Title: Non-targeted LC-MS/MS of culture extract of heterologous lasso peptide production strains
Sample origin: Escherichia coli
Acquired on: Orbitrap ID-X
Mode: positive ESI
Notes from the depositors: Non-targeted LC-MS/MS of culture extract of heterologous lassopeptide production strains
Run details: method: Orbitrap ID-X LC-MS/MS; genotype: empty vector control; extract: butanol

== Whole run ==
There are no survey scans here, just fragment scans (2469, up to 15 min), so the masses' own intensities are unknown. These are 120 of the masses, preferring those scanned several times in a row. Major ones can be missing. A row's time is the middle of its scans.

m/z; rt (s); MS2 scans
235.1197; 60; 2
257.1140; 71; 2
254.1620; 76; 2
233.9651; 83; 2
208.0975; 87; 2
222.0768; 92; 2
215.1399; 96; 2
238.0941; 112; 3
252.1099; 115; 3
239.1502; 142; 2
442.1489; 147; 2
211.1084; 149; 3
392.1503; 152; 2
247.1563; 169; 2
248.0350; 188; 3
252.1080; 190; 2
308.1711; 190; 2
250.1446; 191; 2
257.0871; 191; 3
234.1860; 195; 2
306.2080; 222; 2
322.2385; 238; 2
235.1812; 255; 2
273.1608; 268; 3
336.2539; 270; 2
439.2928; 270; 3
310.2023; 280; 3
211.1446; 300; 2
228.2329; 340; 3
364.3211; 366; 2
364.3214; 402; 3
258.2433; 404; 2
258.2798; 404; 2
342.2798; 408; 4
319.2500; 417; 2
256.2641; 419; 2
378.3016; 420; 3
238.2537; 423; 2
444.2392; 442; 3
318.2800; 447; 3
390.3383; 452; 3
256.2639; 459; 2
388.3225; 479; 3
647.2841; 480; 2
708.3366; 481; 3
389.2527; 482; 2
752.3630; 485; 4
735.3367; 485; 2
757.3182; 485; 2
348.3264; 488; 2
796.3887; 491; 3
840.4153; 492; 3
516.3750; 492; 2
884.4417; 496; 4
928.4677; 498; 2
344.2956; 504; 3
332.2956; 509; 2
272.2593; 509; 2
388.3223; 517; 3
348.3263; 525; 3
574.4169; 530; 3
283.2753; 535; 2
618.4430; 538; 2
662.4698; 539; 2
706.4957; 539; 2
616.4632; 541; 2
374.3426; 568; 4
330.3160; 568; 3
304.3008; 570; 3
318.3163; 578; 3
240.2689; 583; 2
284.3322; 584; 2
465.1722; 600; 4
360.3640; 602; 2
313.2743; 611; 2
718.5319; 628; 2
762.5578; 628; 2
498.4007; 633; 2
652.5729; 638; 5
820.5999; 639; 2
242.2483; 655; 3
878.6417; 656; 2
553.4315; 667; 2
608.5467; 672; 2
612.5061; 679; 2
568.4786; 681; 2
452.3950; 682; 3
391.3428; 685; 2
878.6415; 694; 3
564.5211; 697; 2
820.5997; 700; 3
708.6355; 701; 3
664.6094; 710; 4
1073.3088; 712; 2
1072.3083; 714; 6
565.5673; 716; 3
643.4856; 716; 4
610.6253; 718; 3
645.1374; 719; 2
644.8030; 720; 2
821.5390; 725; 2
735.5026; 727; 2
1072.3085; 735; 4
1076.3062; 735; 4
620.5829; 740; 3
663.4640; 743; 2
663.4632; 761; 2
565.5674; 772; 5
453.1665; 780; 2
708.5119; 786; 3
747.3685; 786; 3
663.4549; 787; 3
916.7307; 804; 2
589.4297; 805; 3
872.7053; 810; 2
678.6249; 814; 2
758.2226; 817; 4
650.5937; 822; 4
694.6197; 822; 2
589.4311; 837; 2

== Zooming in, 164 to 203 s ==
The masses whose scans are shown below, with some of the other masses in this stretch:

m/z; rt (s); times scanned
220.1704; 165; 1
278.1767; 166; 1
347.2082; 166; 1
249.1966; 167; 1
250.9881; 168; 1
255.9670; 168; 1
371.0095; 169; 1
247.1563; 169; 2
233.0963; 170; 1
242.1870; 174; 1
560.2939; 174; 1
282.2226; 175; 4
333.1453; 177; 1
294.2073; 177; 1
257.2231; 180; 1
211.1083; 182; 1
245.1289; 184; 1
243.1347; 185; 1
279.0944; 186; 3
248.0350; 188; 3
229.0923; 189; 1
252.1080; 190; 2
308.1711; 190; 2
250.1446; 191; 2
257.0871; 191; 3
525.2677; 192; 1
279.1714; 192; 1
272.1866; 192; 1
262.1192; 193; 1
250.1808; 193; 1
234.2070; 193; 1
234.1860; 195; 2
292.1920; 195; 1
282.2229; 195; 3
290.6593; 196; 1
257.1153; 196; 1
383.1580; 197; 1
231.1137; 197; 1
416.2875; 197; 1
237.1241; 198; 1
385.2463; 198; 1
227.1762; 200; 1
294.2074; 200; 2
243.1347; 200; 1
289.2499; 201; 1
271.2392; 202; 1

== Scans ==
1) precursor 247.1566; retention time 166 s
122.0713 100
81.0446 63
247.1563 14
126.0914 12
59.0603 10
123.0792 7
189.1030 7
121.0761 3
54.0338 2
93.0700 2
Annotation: Small ions: 126.0914 C7H12NO+, 122.0713 C6H8N3+, 81.0446 C4H5N2+, 59.0603 C2H7N2+. Tentative formulas, best first: C13H19N4O+, score 0.48.

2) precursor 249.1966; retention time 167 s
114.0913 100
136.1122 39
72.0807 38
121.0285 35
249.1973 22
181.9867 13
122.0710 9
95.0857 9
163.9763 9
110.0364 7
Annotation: Best ion formula, uncertain: C15H25N2O+.
Peak assignments:
- 72.0807 = C4H10N+
- 95.0857 = C7H11+
- 114.0913 = C6H12NO+
- 136.1122 = C9H14N+
- 249.1973 = C15H25N2O+ precursor
Possible structures for C15H25N2O [M]+ (probability):
- CC(=O)NCCCC[N+](C)(C)Cc1ccccc1 (in silico), p=0.12
- not listed, p=0.88

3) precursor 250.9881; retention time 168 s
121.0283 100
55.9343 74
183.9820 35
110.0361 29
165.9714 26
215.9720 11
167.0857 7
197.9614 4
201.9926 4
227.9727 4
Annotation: Reads as inorganic or metal-containing ion.

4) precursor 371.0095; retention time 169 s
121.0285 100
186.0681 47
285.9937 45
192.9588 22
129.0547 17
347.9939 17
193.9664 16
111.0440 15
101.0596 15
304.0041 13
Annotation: Small ions: 129.0547 C6H9O3+, 111.0440 C6H7O2+, 101.0596 C5H9O2+.

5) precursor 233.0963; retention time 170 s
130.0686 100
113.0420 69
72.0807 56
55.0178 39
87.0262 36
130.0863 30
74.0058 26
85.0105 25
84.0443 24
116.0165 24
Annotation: Ion C9H17N2O3S+, likely [M+H]+ of C9H16N2O3S; structure open. Class: Carboxylic acids and derivatives.
Peak assignments:
- 55.0178 = C3H3O+
- 72.0807 = C4H10N+
- 74.0058 = C2H4NS+
- 84.0443 = C4H6NO+
- 85.0105 = C4H5S+
- 87.0262 = C4H7S+
- 113.0420 = C6H9S+
- 116.0165 = C4H6NOS+
- 130.0686 = C6H12NS+
- 130.0863 = C6H12NO2+
Possible structures for C9H16N2O3S [M+H]+ (probability):
- CCCC1NC(C(=O)NCC(=O)O)CS1 (in silico), p=0.11
- CC(C)C1NC(C(=O)NCC(=O)O)CS1 (in silico), p=0.04
- not listed, p=0.85

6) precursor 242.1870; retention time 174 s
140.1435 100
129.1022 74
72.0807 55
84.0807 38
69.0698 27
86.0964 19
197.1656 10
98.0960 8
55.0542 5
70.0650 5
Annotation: Composition C12H24N3O2+; not identified further. Class: Carboxylic acids and derivatives.
Peak assignments:
- 55.0542 = C4H7+
- 69.0698 = C5H9+
- 70.0650 = C4H8N+
- 72.0807 = C4H10N+
- 84.0807 = C5H10N+
- 86.0964 = C5H12N+
- 98.0960 = C6H12N+
- 129.1022 = C6H13N2O+
- 140.1435 = C9H18N+
- 197.1656 = C11H21N2O+ loss of CH3NO

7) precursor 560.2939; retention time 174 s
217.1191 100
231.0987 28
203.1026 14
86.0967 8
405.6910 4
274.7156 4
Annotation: Ion C24H42N5O10+, likely [M+H]+ of C24H41N5O10; structure open. Class: Polypeptides.
Peak assignments:
- 86.0967 = C5H12N+
- 203.1026 = C8H15N2O4+
- 217.1191 = C9H17N2O4+
Possible structures for C24H41N5O10 [M+H]+ (probability):
- CCC(C)C(NC(=O)C(CCC(=O)O)NC(=O)C(N)C(C)O)C(=O)N1CCCC1C(=O)NC(C(=O)O)C(C)O (in silico), p=0.12
- CC(C)CC(NC(=O)C(CCC(=O)O)NC(=O)C(N)C(C)O)C(=O)N1CCCC1C(=O)NC(C(=O)O)C(C)O (in silico), p=0.07
- not listed, p=0.81

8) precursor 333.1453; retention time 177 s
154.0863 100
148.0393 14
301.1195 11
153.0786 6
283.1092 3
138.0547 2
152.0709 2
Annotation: Ion C17H21N2O5+, likely [M+H]+ of C17H20N2O5; structure open.
Peak assignments:
- 148.0393 = C8H6NO2+
- 154.0863 = C8H12NO2+

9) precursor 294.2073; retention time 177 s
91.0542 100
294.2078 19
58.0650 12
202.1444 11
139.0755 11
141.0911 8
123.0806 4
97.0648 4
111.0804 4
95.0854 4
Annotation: Best ion formula, uncertain: C17H28NO3+.
Peak assignments:
- 58.0650 = C3H8N+
- 91.0542 = C7H7+
- 97.0648 = C6H9O+
- 123.0806 = C8H11O+
- 139.0755 = C8H11O2+
- 141.0911 = C8H13O2+
- 202.1444 = C10H20NO3+ loss of C7H8
- 294.2078 = C17H28NO3+ precursor

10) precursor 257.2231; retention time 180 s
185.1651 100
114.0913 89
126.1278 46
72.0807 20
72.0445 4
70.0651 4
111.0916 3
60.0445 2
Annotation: Tentative formulas, best first: C14H29N2O2+, score 0.86. Under C14H29N2O2+: fragments: 185.1651 C10H21N2O+, 126.1278 C8H16N+, 114.0913 C6H12NO+, 72.0807 C4H10N+.

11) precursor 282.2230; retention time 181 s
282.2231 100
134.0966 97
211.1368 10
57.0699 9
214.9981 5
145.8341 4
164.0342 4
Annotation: [M+H]+ of C20H27N; best candidate, uncertain: N-phenyl-4-(2,4,4-trimethylpentan-2-yl)aniline, CC(C)(C)CC(C)(C)c1ccc(Nc2ccccc2)cc1. Class: Benzene and substituted derivatives.
Peak assignments:
- 57.0699 = C4H9+
- 134.0966 = C9H12N+
- 282.2231 = C20H28N+ precursor
Possible structures for C20H27N [M+H]+ (probability):
- N-phenyl-4-(2,4,4-trimethylpentan-2-yl)aniline, CC(C)(C)CC(C)(C)c1ccc(Nc2ccccc2)cc1, p=0.55
- DBDPA, CC(C)(C)c1ccc(Nc2ccc(C(C)(C)C)cc2)cc1, p=0.10
- 4-(2-methylheptan-2-yl)-N-phenylaniline, CCCCCC(C)(C)c1ccc(Nc2ccccc2)cc1, p=0.06
- not listed, p=0.29

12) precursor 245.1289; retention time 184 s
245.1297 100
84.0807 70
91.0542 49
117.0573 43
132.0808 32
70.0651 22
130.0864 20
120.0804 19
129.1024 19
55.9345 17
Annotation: Composition C14H17N2O2+; not identified further.
Peak assignments:
- 70.0651 = C4H8N+
- 84.0807 = C5H10N+
- 91.0542 = C7H7+
- 117.0573 = C8H7N+•
- 120.0804 = C8H10N+
- 129.1024 = C6H13N2O+
- 130.0864 = C6H12NO2+
- 132.0808 = C9H10N+
- 245.1297 = C14H17N2O2+ precursor

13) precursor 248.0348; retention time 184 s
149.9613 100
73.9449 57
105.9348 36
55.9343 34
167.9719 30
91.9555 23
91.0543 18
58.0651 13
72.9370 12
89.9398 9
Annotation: Reads as inorganic or metal-containing ion.

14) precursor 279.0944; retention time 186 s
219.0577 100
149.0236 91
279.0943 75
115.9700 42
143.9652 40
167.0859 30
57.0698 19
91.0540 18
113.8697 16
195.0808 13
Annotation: Best ion formula, uncertain: C18H16OP+. A better scan would help confirm this. Much of the strong signal is not assigned to this ion.

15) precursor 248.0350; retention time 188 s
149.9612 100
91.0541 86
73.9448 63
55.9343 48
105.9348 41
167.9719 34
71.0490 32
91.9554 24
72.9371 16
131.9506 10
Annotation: Reads as inorganic or metal-containing ion.

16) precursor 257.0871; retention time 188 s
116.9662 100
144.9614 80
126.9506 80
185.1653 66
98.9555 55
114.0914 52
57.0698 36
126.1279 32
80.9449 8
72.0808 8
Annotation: Small ions: 72.0808 C4H10N+, 57.0698 C4H9+.

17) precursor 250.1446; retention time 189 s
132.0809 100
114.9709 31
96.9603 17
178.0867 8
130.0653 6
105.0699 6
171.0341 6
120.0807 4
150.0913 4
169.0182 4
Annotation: Composition C14H20NO3+; not identified further.
Peak assignments:
- 105.0699 = C8H9+
- 120.0807 = C8H10N+
- 130.0653 = C9H8N+
- 132.0809 = C9H10N+
- 150.0913 = C9H12NO+
- 178.0867 = C10H12NO2+ loss of C4H8O

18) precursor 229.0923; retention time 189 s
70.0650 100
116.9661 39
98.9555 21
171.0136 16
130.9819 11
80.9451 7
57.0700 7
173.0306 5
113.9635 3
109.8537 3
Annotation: Small ions: 70.0650 C4H8N+.

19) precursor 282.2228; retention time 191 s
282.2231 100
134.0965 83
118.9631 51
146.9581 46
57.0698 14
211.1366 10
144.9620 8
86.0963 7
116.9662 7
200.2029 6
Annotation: [M+H]+ of C20H27N; best candidate, uncertain: DBDPA, CC(C)(C)c1ccc(Nc2ccc(C(C)(C)C)cc2)cc1.

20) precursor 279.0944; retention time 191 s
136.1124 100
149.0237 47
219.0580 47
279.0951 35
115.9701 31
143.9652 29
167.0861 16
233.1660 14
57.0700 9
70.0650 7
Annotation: Best ion formula, uncertain: C18H16OP+. A better scan would help confirm this. Much of the strong signal is not assigned to this ion.

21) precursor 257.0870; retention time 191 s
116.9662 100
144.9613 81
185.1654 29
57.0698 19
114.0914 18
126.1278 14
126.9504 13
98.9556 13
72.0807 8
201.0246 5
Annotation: Small ions: 72.0807 C4H10N+, 57.0698 C4H9+.

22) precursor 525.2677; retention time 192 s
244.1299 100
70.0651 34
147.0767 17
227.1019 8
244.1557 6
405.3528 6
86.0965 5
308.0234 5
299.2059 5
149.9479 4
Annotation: Ion C23H37N6O8+, likely [M+H]+ of C23H36N6O8; structure open. Class: Polypeptides.
Peak assignments:
- 70.0651 = C4H8N+
- 86.0965 = C5H12N+
- 147.0767 = C5H11N2O3+
- 227.1019 = C10H15N2O4+
- 244.1299 = C10H18N3O4+
- 244.1557 = C13H18N5+
Possible structures for C23H36N6O8 [M+H]+ (probability):
- CC(C)CC(NC(=O)CNC(=O)C1CCC(=O)N1)C(=O)N1CCCC1C(=O)NC(CCC(N)=O)C(=O)O (in silico), p=0.09
- CCC(C)C(NC(=O)CNC(=O)C1CCC(=O)N1)C(=O)N1CCCC1C(=O)NC(CCC(N)=O)C(=O)O (in silico), p=0.04
- not listed, p=0.87

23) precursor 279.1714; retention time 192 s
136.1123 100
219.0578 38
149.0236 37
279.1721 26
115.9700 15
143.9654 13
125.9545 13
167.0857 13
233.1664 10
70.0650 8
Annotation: Small ions: 136.1123 C9H14N+, 70.0650 C4H8N+.

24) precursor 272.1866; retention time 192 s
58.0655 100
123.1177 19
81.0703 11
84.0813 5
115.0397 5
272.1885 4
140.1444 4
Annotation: Ion C14H26NO4+, likely [M+H]+ of C14H25NO4; structure open. Class: Fatty Acyls.
Peak assignments:
- 58.0655 = C3H8N+
- 81.0703 = C6H9+
- 84.0813 = C5H10N+
- 115.0397 = C5H7O3+
- 123.1177 = C9H15+
- 272.1885 = C14H26NO4+ precursor
Possible structures for C14H25NO4 [M+H]+ (probability):
- COC(=O)CCC(=O)OC1CC(C)(C)NC(C)(C)C1, p=0.25
- CC1(C)CC(OC(=O)CCCC(=O)O)CC(C)(C)N1, p=0.23
- CC(CC(=O)OC1CC(C)(C)NC(C)(C)C1)C(=O)O, p=0.04
- not listed, p=0.48

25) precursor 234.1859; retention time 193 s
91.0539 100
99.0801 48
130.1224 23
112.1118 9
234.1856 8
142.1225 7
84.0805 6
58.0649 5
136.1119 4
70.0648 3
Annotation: Composition C15H24NO+; not identified further. Class: Benzene and substituted derivatives.
Peak assignments:
- 58.0649 = C3H8N+
- 84.0805 = C5H10N+
- 91.0539 = C7H7+
- 99.0801 = C6H11O+
- 112.1118 = C7H14N+
- 130.1224 = C7H16NO+
- 142.1225 = C8H16NO+ loss of C7H8
- 234.1856 = C15H24NO+ precursor

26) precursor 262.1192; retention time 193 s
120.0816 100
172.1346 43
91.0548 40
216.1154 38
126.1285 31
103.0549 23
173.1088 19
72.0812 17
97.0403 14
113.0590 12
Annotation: Ion C13H16N3O3+, likely [M+H]+ of C13H15N3O3; structure open. Class: Carboxylic acids and derivatives.
Peak assignments:
- 72.0812 = C4H10N+
- 91.0548 = C7H7+
- 97.0403 = C4H5N2O+
- 103.0549 = C8H7+
- 113.0590 = C6H9O2+
- 120.0816 = C8H10N+

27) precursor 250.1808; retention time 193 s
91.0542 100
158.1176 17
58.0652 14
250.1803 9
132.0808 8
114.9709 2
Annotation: Ion C15H24NO2+, likely [M]+ of C15H24NO2; structure open. Class: Benzene and substituted derivatives.
Peak assignments:
- 58.0652 = C3H8N+
- 91.0542 = C7H7+
- 132.0808 = C9H10N+
- 158.1176 = C8H16NO2+ loss of C7H8
- 250.1803 = C15H24NO2+ precursor
Possible structures for C15H24NO2 [M]+ (probability):
- C[N+](C)(CCCCCC(=O)O)Cc1ccccc1 (in silico), p=0.23
- not listed, p=0.77

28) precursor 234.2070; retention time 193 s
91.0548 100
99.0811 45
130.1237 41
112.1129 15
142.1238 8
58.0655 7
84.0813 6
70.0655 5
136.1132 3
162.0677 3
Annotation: Best ion formula, uncertain: C12H28NO3+.
Peak assignments:
- 58.0655 = C3H8N+
- 70.0655 = C4H8N+
- 84.0813 = C5H10N+
- 91.0548 = C7H7+
- 99.0811 = C6H11O+
- 112.1129 = C7H14N+

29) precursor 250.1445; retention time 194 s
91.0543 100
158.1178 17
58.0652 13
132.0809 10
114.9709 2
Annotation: Composition C14H20NO3+; not identified further.
Peak assignments:
- 58.0652 = C3H8N+
- 91.0543 = C7H7+
- 132.0809 = C9H10N+
- 158.1178 = C8H16NO2+ loss of C6H4O

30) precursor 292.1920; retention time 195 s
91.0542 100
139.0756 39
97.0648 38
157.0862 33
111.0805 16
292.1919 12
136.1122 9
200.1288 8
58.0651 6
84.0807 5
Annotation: Best ion formula, uncertain: C17H26NO3+. Class: Benzene and substituted derivatives.
Peak assignments:
- 58.0651 = C3H8N+
- 84.0807 = C5H10N+
- 91.0542 = C7H7+
- 97.0648 = C6H9O+
- 111.0805 = C7H11O+
- 136.1122 = C9H14N+
- 139.0756 = C8H11O2+
- 157.0862 = C8H13O3+
- 200.1288 = C10H18NO3+ loss of C7H8
- 292.1919 = C17H26NO3+ precursor

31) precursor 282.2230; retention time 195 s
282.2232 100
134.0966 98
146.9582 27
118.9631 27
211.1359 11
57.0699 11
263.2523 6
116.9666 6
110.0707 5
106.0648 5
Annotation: [M+H]+ of C20H27N; best candidate, uncertain: DBDPA, CC(C)(C)c1ccc(Nc2ccc(C(C)(C)C)cc2)cc1. Class: Benzene and substituted derivatives.
Peak assignments:
- 57.0699 = C4H9+
- 106.0648 = C7H8N+
- 134.0966 = C9H12N+
- 211.1359 = C15H17N+•
- 282.2232 = C20H28N+ precursor
Possible structures for C20H27N [M+H]+ (probability):
- DBDPA, CC(C)(C)c1ccc(Nc2ccc(C(C)(C)C)cc2)cc1, p=0.57
- not listed, p=0.43

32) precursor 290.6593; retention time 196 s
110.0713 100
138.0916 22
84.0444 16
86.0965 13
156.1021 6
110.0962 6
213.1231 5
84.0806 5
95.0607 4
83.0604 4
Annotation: Small ions: 86.0965 C5H12N+, 84.0444 C4H6NO+.

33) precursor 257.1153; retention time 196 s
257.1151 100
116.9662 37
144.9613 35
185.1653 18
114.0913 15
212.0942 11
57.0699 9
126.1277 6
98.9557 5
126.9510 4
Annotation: Composition C12H13N6O+; not identified further. A better scan would help confirm this.

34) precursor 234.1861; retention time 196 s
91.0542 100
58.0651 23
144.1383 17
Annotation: [M+H]+ of C15H23NO; best candidate, uncertain: Tebutam, CC(C)N(Cc1ccccc1)C(=O)C(C)(C)C. Class: Benzene and substituted derivatives.
Peak assignments:
- 58.0651 = C3H8N+
- 91.0542 = C7H7+
- 144.1383 = C8H18NO+ loss of C7H6
Possible structures for C15H23NO [M+H]+ (probability):
- Tebutam, CC(C)N(Cc1ccccc1)C(=O)C(C)(C)C, p=0.52
- not listed, p=0.48

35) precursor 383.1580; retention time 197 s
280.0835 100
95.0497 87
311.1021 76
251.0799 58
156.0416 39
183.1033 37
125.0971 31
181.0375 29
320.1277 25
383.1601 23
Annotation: No confident match or formula.

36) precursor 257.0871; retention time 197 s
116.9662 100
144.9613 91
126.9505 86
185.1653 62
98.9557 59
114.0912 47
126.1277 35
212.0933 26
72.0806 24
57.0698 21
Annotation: Small ions: 72.0806 C4H10N+, 57.0698 C4H9+.

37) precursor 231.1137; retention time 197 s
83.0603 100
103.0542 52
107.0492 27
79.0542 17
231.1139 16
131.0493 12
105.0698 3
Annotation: Ion C13H15N2O2+, likely [M+H]+ of C13H14N2O2; structure open.
Peak assignments:
- 79.0542 = C6H7+
- 83.0603 = C4H7N2+
- 103.0542 = C8H7+
- 107.0492 = C7H7O+
- 131.0493 = C9H7O+
- 231.1139 = C13H15N2O2+ precursor
Possible structures for C13H14N2O2 [M+H]+ (probability):
- 2-(4-methylimidazol-1-yl)-3-phenylpropanoic acid, Cc1cn(C(Cc2ccccc2)C(=O)O)cn1, p=0.41
- 2-(5-methylimidazol-1-yl)-3-phenylpropanoic acid, Cc1cncn1C(Cc1ccccc1)C(=O)O, p=0.11
- 2-(2-methylimidazol-1-yl)-3-phenylpropanoic acid, Cc1nccn1C(Cc1ccccc1)C(=O)O, p=0.07
- not listed, p=0.41

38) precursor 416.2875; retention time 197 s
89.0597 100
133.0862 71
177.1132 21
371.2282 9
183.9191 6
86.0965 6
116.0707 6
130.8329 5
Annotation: Ion C18H42NO9+, likely [M+NH4]+ of C18H38O9; structure open. Class: Organooxygen compounds.
Peak assignments:
- 89.0597 = C4H9O2+
- 133.0862 = C6H13O3+
- 371.2282 = C16H35O9+ loss of C2H7N
Possible structures for C18H38O9 [M+NH4]+ (probability):
- 3,6,9,12,15,18,21,24-octaoxahexacosan-1-ol, CCOCCOCCOCCOCCOCCOCCOCCOCCO, p=0.41
- not listed, p=0.59

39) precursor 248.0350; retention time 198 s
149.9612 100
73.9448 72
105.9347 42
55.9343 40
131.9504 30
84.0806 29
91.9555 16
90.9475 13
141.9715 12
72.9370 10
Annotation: Reads as inorganic or metal-containing ion.

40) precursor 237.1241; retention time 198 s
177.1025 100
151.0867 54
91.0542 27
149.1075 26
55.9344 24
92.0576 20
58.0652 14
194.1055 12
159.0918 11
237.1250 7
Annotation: Composition C12H17N2O3+; not identified further.
Peak assignments:
- 58.0652 = C3H8N+
- 91.0542 = C7H7+
- 149.1075 = C9H13N2+ loss of C3H4O3
- 151.0867 = C8H11N2O+ loss of C4H6O2
- 159.0918 = C10H11N2+ loss of C2H6O3
- 177.1025 = C10H13N2O+ loss of C2H4O2
- 194.1055 = C10H14N2O2+•
- 237.1250 = C12H17N2O3+ precursor

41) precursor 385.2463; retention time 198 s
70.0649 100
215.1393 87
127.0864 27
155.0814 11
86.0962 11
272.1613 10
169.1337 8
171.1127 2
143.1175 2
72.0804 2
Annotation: Ion C18H33N4O5+, likely [M+H]+ of C18H32N4O5; structure open. Class: Polypeptides.
Peak assignments:
- 70.0649 = C4H8N+
- 86.0962 = C5H12N+
- 127.0864 = C6H11N2O+
- 155.0814 = C7H11N2O2+
- 169.1337 = C9H17N2O+
- 215.1393 = C10H19N2O3+
- 272.1613 = C12H22N3O4+
Possible structures for C18H32N4O5 [M+H]+ (probability):
- CC(C)CC(N)C(=O)NCC(=O)N1CCCC1C(=O)NC(C(=O)O)C(C)C (in silico), p=0.11
- CCC(C)C(N)C(=O)NCC(=O)N1CCCC1C(=O)NC(C(=O)O)C(C)C (in silico), p=0.09
- not listed, p=0.80

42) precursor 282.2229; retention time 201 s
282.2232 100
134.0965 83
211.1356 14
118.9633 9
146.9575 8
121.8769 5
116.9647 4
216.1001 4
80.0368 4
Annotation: Best ion formula, uncertain: C20H28N+.
Peak assignments:
- 134.0965 = C9H12N+
- 211.1356 = C15H17N+•
- 282.2232 = C20H28N+ precursor

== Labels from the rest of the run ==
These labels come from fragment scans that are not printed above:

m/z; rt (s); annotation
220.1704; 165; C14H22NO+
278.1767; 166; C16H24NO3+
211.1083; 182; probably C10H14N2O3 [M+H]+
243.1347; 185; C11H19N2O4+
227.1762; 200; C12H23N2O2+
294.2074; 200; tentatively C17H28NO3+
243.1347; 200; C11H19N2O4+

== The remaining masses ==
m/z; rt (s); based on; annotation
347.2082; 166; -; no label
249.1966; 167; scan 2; tentatively C15H25N2O+
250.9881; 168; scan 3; probably an inorganic or metal-containing ion
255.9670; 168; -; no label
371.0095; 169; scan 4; no label
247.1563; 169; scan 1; no label
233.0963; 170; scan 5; probably C9H16N2O3S [M+H]+
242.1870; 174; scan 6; C12H24N3O2+
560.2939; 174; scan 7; probably C24H41N5O10 [M+H]+
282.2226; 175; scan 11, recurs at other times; tentatively N-phenyl-4-(2,4,4-trimethylpentan-2-yl)aniline, C20H27N [M+H]+, usually a lab contaminant (perhaps background, or a peak's tail)
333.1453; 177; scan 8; probably C17H20N2O5 [M+H]+
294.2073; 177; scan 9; tentatively C17H28NO3+
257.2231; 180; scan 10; no label
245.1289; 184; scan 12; C14H17N2O2+
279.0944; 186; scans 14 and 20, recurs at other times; tentatively C18H16OP+ (the spectrum may be mixed) (perhaps background, or a peak's tail)
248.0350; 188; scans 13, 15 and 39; probably an inorganic or metal-containing ion
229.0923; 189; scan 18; no label
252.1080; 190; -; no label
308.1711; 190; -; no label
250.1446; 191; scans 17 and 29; C14H20NO3+
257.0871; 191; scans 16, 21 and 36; no label
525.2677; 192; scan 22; probably C23H36N6O8 [M+H]+
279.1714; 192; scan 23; no label
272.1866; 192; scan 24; probably C14H25NO4 [M+H]+
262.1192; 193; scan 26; probably C13H15N3O3 [M+H]+
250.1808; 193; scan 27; probably C15H24NO2 [M]+
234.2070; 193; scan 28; tentatively C12H28NO3+
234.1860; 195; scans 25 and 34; tentatively Tebutam, C15H23NO [M+H]+
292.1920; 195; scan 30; tentatively C17H26NO3+
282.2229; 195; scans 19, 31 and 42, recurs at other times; tentatively DBDPA, C20H27N [M+H]+, usually a lab contaminant (perhaps background, or a peak's tail)
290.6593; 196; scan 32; no label
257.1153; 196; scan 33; probably C12H13N6O+
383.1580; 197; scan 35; no label
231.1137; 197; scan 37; probably C13H14N2O2 [M+H]+
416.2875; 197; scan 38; probably C18H38O9 [M+NH4]+
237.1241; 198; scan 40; C12H17N2O3+
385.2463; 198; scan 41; probably C18H32N4O5 [M+H]+
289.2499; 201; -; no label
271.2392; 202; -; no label